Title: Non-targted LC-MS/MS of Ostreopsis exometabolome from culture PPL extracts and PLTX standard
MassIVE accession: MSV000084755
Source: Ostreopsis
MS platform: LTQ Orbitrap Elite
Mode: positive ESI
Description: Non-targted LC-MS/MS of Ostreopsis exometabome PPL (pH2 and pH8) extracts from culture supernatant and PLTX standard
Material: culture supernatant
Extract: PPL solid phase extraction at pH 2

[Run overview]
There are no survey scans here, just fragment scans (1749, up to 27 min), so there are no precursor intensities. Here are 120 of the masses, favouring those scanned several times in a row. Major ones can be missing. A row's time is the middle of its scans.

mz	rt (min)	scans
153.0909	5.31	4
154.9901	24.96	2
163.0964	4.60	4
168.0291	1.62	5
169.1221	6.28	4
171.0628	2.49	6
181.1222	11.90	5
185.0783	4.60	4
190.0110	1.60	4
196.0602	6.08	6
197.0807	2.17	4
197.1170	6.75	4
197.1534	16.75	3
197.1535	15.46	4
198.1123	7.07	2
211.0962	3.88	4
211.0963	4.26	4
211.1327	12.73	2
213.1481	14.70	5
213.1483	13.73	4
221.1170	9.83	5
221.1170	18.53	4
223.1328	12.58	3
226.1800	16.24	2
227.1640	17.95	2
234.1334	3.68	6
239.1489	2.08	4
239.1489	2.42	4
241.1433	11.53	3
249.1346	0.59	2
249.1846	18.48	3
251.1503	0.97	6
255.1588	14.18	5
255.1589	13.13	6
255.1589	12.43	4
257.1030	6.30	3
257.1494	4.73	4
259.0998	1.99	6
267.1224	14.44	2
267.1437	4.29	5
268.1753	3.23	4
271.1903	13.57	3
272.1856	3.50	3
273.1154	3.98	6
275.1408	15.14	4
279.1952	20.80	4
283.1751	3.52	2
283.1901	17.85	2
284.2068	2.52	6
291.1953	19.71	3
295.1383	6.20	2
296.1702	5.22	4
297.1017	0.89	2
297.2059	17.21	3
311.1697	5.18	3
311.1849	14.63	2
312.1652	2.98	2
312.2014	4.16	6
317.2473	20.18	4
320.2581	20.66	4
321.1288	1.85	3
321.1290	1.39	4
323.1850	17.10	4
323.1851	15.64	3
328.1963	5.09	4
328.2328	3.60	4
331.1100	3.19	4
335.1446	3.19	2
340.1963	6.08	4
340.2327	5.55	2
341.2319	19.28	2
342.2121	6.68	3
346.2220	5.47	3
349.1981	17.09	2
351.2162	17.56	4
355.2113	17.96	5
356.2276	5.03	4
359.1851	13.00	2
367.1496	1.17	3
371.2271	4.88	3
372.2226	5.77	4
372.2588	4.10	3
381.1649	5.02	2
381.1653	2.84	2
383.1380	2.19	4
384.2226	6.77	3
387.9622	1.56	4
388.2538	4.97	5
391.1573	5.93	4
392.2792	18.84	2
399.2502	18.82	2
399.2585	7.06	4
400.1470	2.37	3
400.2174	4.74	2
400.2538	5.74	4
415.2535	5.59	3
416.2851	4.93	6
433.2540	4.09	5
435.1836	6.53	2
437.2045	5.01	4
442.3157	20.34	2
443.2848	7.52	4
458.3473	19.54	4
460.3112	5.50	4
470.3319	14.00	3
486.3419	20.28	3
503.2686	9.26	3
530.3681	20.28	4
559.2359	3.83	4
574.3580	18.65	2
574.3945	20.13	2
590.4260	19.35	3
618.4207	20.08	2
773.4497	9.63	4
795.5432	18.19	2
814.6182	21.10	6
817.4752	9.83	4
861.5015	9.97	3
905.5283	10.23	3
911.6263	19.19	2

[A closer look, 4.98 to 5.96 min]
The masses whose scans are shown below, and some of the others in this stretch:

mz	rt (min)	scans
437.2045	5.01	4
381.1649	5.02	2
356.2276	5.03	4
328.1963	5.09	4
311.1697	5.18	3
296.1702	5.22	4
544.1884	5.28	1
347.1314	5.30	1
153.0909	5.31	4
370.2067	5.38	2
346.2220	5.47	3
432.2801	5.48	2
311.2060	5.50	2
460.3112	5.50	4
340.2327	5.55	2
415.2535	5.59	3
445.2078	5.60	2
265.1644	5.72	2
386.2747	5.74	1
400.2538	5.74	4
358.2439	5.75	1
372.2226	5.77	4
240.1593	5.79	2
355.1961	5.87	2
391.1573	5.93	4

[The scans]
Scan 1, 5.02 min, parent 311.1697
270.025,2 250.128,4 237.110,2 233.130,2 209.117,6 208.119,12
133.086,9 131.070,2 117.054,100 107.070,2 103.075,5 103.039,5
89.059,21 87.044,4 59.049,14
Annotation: Tentatively COC(=O)COCCOCCOCCOCCOCCO (C13H26O8, [M+H]+). (p = 0.61).
Annotated peaks: m/z 59.049 C3H7O+; m/z 87.044 C4H7O2+; m/z 89.059 C4H9O2+; m/z 103.039 C4H7O3+; m/z 103.075 C5H11O2+; m/z 117.054 C5H9O3+; m/z 133.086 C6H13O3+; m/z 209.117 C12H17O3+
Possible structures for C13H26O8 [M+H]+ (probability): 0.61 COC(=O)COCCOCCOCCOCCOCCO; 0.39 none of these

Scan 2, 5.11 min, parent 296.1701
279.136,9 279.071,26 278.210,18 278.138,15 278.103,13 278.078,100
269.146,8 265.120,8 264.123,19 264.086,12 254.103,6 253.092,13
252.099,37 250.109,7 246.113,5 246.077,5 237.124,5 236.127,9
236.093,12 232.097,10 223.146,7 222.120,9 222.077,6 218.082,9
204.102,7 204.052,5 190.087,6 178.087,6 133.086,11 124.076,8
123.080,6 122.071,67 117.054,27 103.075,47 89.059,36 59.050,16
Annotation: Ion formula probably C12H26NO7+. The call may need more than this one scan.

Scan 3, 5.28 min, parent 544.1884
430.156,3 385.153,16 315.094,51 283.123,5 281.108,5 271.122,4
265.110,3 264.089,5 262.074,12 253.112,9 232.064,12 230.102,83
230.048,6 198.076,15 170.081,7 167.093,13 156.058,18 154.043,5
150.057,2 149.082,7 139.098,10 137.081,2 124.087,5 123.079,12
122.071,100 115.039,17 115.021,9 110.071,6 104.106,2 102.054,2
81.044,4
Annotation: Fragments with one fitting formula: 170.081 C8H12NO3+, 167.093 C7H11N4O+, 149.082 C7H9N4+, 139.098 C6H11N4+, 124.087 C6H10N3+, 122.071 C6H8N3+, 115.039 C5H7O3+, 110.071 C5H8N3+. No formula scored well. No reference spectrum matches.

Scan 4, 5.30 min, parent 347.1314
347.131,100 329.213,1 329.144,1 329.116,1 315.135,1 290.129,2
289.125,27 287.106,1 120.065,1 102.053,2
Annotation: Ion formula probably C13H24NaO9+. (p = 0.65).
Annotated peaks: m/z 289.125 C11H22NaO7+ (loss of C2H2O2); m/z 347.131 C13H24NaO9+ precursor
Possible structures for C13H24O9 [M+Na]+ (probability): 0.46 COC(=O)COCCOCCOCCOCCOCC(=O)O; 0.54 none of these

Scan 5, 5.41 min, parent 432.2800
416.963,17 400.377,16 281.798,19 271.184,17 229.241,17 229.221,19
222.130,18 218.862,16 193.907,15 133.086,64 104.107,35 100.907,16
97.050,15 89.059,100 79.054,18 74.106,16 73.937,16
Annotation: Ion formula probably C18H42NO10+. (p = 0.88).
Annotated peaks: m/z 79.054 C6H7+; m/z 89.059 C4H9O2+; m/z 104.107 C5H14NO+; m/z 133.086 C6H13O3+

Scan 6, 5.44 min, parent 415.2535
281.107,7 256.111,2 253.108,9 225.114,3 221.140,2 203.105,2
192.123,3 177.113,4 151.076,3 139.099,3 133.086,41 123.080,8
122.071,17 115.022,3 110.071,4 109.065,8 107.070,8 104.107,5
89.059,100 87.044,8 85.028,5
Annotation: [M+H]+ of C18H38O10, probably Nonaethylene glycol, OCCOCCOCCOCCOCCOCCOCCOCCOCCO. (p = 0.88). Class: Organooxygen compounds.
Annotated peaks: m/z 85.028 C4H5O2+; m/z 87.044 C4H7O2+; m/z 89.059 C4H9O2+; m/z 107.070 C4H11O3+; m/z 109.065 C7H9O+; m/z 123.080 C8H11O+; m/z 133.086 C6H13O3+
Possible structures for C18H38O10 [M+H]+ (probability): 0.88 Nonaethylene glycol, OCCOCCOCCOCCOCCOCCOCCOCCOCCO; 0.12 none of these

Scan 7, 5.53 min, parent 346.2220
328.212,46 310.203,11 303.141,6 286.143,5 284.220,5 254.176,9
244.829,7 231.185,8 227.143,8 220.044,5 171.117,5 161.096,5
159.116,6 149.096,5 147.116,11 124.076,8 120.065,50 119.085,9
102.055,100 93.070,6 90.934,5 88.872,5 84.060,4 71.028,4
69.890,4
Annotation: Composition C17H32NO6+; not identified further. This scan alone may not settle the call. (p = 0.97).
Annotated peaks: m/z 93.070 C7H9+; m/z 102.055 C4H8NO2+; m/z 119.085 C9H11+; m/z 120.065 C4H10NO3+; m/z 124.076 C7H10NO+; m/z 147.116 C11H15+; m/z 149.096 C10H13O+; m/z 159.116 C12H15+; m/z 161.096 C11H13O+; m/z 171.117 C13H15+; m/z 227.143 C16H19O+; m/z 328.212 C17H30NO5+ (loss of H2O)

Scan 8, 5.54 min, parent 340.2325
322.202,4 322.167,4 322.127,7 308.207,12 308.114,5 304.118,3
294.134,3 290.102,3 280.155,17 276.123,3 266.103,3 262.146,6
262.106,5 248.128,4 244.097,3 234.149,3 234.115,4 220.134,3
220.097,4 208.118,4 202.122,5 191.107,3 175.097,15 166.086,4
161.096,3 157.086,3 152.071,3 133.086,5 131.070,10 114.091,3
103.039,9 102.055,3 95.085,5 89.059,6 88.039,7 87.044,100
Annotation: Ion formula probably C15H34NO7+. (p = 0.65).
Annotated peaks: m/z 87.044 C4H7O2+; m/z 89.059 C4H9O2+; m/z 95.085 C7H11+; m/z 103.039 C4H7O3+; m/z 131.070 C6H11O3+; m/z 133.086 C6H13O3+; m/z 175.097 C8H15O4+; m/z 208.118 C8H18NO5+; m/z 308.207 C14H30NO6+ (loss of CH4O)
Possible structures for C15H30O7 [M+NH4]+ (probability): 0.09 CC(=O)OCCOCCOCCOCCOCCOC(C)C; 0.03 CCCOCCOCCOCCOCCOCCOC(C)=O (in silico); 0.88 none of these

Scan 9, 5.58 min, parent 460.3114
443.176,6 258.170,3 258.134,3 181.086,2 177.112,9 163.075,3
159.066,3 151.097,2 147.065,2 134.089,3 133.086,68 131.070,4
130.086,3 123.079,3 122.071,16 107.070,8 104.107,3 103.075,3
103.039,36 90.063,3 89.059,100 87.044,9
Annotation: C20H46NO10+; most likely C20H42O10 as [M+NH4]+. No structure assigned. (p = 0.93). Class: Organooxygen compounds.
Annotated peaks: m/z 87.044 C4H7O2+; m/z 89.059 C4H9O2+; m/z 103.039 C4H7O3+; m/z 107.070 C4H11O3+; m/z 131.070 C6H11O3+; m/z 133.086 C6H13O3+; m/z 177.112 C8H17O4+
Possible structures for C20H42O10 [M+NH4]+ (probability): 0.48 OCCOCCOCCOCCOCCCCOCCOCCOCCOCCO; 0.08 PEG-10EO, CCOCCOCCOCCOCCOCCOCCOCCOCCOCCO; 0.44 none of these

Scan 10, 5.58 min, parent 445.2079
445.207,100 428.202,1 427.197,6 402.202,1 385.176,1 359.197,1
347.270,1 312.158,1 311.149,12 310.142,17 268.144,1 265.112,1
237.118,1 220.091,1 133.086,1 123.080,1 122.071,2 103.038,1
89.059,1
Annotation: Neutral losses: H2O to 427.197. Tentative formulas, best first: C22H29N4O6+ 0.89. If right, neutral C22H28N4O6, [M+H]+. Under C22H29N4O6+: assigned ions: 427.197 C22H27N4O5+, 402.202 C21H28N3O5+, 312.158 C19H22NO3+, 268.144 C16H18N3O+, 123.080 C8H11O+, 122.071 C6H8N3+, 103.038 C4H7O3+. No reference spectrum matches.

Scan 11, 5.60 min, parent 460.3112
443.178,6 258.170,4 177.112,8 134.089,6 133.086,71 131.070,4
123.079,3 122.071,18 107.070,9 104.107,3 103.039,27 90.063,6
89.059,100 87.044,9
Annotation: C20H46NO10+; most likely C20H42O10 as [M+NH4]+. No structure assigned. (p = 0.94). Class: Organooxygen compounds.
Annotated peaks: m/z 87.044 C4H7O2+; m/z 89.059 C4H9O2+; m/z 103.039 C4H7O3+; m/z 107.070 C4H11O3+; m/z 131.070 C6H11O3+; m/z 133.086 C6H13O3+; m/z 177.112 C8H17O4+
Possible structures for C20H42O10 [M+NH4]+ (probability): 0.48 OCCOCCOCCOCCOCCCCOCCOCCOCCOCCO; 0.08 PEG-10EO, CCOCCOCCOCCOCCOCCOCCOCCOCCOCCO; 0.44 none of these

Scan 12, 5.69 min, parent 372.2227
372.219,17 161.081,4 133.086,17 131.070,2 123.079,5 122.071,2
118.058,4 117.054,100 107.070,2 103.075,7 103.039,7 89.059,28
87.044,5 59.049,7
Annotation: [M+NH4]+ of C15H30O9, probably COC(=O)COCCOCCOCCOCCOCCOCCO. (p = 0.72). Class: Carboxylic acids and derivatives.
Annotated peaks: m/z 59.049 C3H7O+; m/z 87.044 C4H7O2+; m/z 89.059 C4H9O2+; m/z 103.039 C4H7O3+; m/z 103.075 C5H11O2+; m/z 117.054 C5H9O3+; m/z 123.079 C8H11O+; m/z 133.086 C6H13O3+; m/z 161.081 C7H13O4+; m/z 372.219 C15H34NO9+ precursor
Possible structures for C15H30O9 [M+NH4]+ (probability): 0.72 COC(=O)COCCOCCOCCOCCOCCOCCO; 0.05 O=C(O)CCOCCOCCOCCOCCOCCOCCO; 0.23 none of these

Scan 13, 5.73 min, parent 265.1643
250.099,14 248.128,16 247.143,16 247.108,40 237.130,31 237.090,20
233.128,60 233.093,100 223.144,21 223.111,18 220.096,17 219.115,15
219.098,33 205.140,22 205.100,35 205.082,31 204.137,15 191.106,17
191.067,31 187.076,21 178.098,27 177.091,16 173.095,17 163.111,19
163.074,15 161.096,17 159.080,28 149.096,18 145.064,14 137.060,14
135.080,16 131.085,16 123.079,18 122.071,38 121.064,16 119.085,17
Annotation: Ion formula probably C12H25O6+. The call may need more than this one scan.

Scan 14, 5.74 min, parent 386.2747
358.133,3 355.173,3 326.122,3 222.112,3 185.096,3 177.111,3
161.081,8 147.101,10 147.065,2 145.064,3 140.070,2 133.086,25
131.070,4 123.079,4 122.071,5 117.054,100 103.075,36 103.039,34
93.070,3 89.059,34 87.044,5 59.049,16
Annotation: C17H40NO8+; most likely C17H36O8 as [M+NH4]+. No structure assigned. (p = 0.87). Class: Organooxygen compounds.
Annotated peaks: m/z 59.049 C3H7O+; m/z 87.044 C4H7O2+; m/z 89.059 C4H9O2+; m/z 103.039 C4H7O3+; m/z 103.075 C5H11O2+; m/z 117.054 C5H9O3+; m/z 133.086 C6H13O3+; m/z 147.101 C7H15O3+; m/z 161.081 C7H13O4+

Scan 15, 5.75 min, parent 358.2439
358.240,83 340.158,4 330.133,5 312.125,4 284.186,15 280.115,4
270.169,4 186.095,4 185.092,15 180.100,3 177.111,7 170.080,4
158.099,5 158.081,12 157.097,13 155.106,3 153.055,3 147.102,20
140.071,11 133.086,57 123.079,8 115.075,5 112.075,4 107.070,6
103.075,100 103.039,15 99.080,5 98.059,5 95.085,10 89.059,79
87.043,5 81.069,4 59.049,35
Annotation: Fragments with one fitting formula: 158.081 C7H12NO3+, 157.097 C7H13N2O2+, 147.102 C7H15O3+, 140.071 C7H10NO2+, 133.086 C6H13O3+, 107.070 C4H11O3+, 103.075 C5H11O2+, 103.039 C4H7O3+, 99.080 C6H11O+, 95.085 C7H11+, 89.059 C4H9O2+, 87.043 C4H7O2+, 59.049 C3H7O+. No formula scored well. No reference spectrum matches.

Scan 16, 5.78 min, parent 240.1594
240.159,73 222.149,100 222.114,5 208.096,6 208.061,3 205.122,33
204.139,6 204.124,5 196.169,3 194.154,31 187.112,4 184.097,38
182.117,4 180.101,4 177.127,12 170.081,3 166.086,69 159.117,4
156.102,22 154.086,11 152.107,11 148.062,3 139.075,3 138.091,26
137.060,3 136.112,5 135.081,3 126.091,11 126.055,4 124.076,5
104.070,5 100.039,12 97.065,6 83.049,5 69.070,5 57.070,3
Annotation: C13H22NO3+; most likely C13H21NO3 as [M+H]+. No structure assigned. (p = 0.88).
Annotated peaks: m/z 69.070 C5H9+; m/z 83.049 C5H7O+; m/z 97.065 C6H9O+; m/z 100.039 C4H6NO2+; m/z 104.070 C4H10NO2+; m/z 124.076 C7H10NO+; m/z 126.091 C7H12NO+; m/z 136.112 C9H14N+; m/z 138.091 C8H12NO+; m/z 152.107 C9H14NO+ (loss of C4H8O2); m/z 154.086 C8H12NO2+ (loss of C5H10O); m/z 156.102 C8H14NO2+ (loss of C5H8O); m/z 166.086 C9H12NO2+ (loss of C4H10O); m/z 177.127 C12H17O+ (loss of CH5NO2); m/z 184.097 C9H14NO3+ (loss of C4H8); m/z 187.112 C13H15O+ (loss of 2 H2O + NH3); m/z 194.154 C12H20NO+ (loss of CH2O2); m/z 204.139 C13H18NO+ (loss of 2 H2O); m/z 205.122 C13H17O2+ (loss of H2O + NH3); m/z 222.149 C13H20NO2+ (loss of H2O); m/z 240.159 C13H22NO3+ precursor

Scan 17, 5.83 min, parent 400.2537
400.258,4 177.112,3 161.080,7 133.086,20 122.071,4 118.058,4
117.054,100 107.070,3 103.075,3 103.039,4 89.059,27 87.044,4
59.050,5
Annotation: C17H38NO9+; most likely C17H34O9 as [M+NH4]+. No structure assigned. (p = 0.85).
Annotated peaks: m/z 59.050 C3H7O+; m/z 87.044 C4H7O2+; m/z 89.059 C4H9O2+; m/z 103.039 C4H7O3+; m/z 117.054 C5H9O3+; m/z 133.086 C6H13O3+; m/z 161.080 C7H13O4+; m/z 400.258 C17H38NO9+ precursor
Possible structures for C17H34O9 [M+NH4]+ (probability): 0.50 CCOCCOCCOCCOCCOCCOCCOCC(=O)OC; 0.14 CCOC(=O)CCOCCOCCOCCOCCOCCOCCO; 0.36 none of these

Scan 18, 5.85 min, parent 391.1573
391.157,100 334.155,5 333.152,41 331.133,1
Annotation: C15H28NaO10+; most likely C15H28O10 as [M+Na]+. No structure assigned. (p = 0.97).
Annotated peaks: m/z 333.152 C13H26NaO8+ (loss of C2H2O2); m/z 391.157 C15H28NaO10+ precursor
Possible structures for C15H28O10 [M+Na]+ (probability): 0.43 COC(=O)COCCOCCOCCOCCOCCOCC(=O)O; 0.57 none of these

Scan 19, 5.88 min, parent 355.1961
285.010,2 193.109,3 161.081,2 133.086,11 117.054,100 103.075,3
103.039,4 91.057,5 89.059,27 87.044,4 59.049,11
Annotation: Tentatively COC(=O)COCCOCCOCCOCCOCCOCCO (C15H30O9, [M+H]+). (p = 0.62). Class: Carboxylic acids and derivatives.
Annotated peaks: m/z 59.049 C3H7O+; m/z 87.044 C4H7O2+; m/z 89.059 C4H9O2+; m/z 117.054 C5H9O3+; m/z 133.086 C6H13O3+
Possible structures for C15H30O9 [M+H]+ (probability): 0.62 COC(=O)COCCOCCOCCOCCOCCOCCO; 0.38 none of these

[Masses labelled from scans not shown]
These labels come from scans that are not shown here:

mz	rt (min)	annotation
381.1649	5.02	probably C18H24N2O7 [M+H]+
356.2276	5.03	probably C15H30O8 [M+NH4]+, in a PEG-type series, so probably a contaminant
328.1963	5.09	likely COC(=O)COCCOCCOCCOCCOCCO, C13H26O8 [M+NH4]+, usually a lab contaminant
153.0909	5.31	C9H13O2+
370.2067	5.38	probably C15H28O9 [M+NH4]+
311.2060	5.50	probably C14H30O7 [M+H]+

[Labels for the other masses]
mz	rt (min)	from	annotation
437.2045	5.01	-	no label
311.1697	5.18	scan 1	tentatively COC(=O)COCCOCCOCCOCCOCCO, C13H26O8 [M+H]+, usually a lab contaminant
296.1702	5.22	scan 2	tentatively C12H26NO7+
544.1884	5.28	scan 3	no label
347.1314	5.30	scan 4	tentatively C13H24NaO9+, in a PEG-type series, so probably a contaminant
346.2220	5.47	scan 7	probably C17H32NO6+
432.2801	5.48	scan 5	tentatively C18H42NO10+
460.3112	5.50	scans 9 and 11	probably C20H42O10 [M+NH4]+, in a PEG-type series, so probably a contaminant
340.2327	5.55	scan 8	tentatively C15H34NO7+
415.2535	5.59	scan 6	likely Nonaethylene glycol, C18H38O10 [M+H]+, usually a lab contaminant
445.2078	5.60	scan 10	no label
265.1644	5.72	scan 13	tentatively C12H25O6+
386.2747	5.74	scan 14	probably C17H36O8 [M+NH4]+
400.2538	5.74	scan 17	probably C17H34O9 [M+NH4]+, in a PEG-type series, so probably a contaminant
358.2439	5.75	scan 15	no label
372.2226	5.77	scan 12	likely COC(=O)COCCOCCOCCOCCOCCOCCO, C15H30O9 [M+NH4]+, usually a lab contaminant
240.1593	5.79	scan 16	probably C13H21NO3 [M+H]+
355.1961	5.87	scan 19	tentatively COC(=O)COCCOCCOCCOCCOCCOCCO, C15H30O9 [M+H]+, usually a lab contaminant
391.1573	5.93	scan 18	probably C15H28O10 [M+Na]+, in a PEG-type series, so probably a contaminant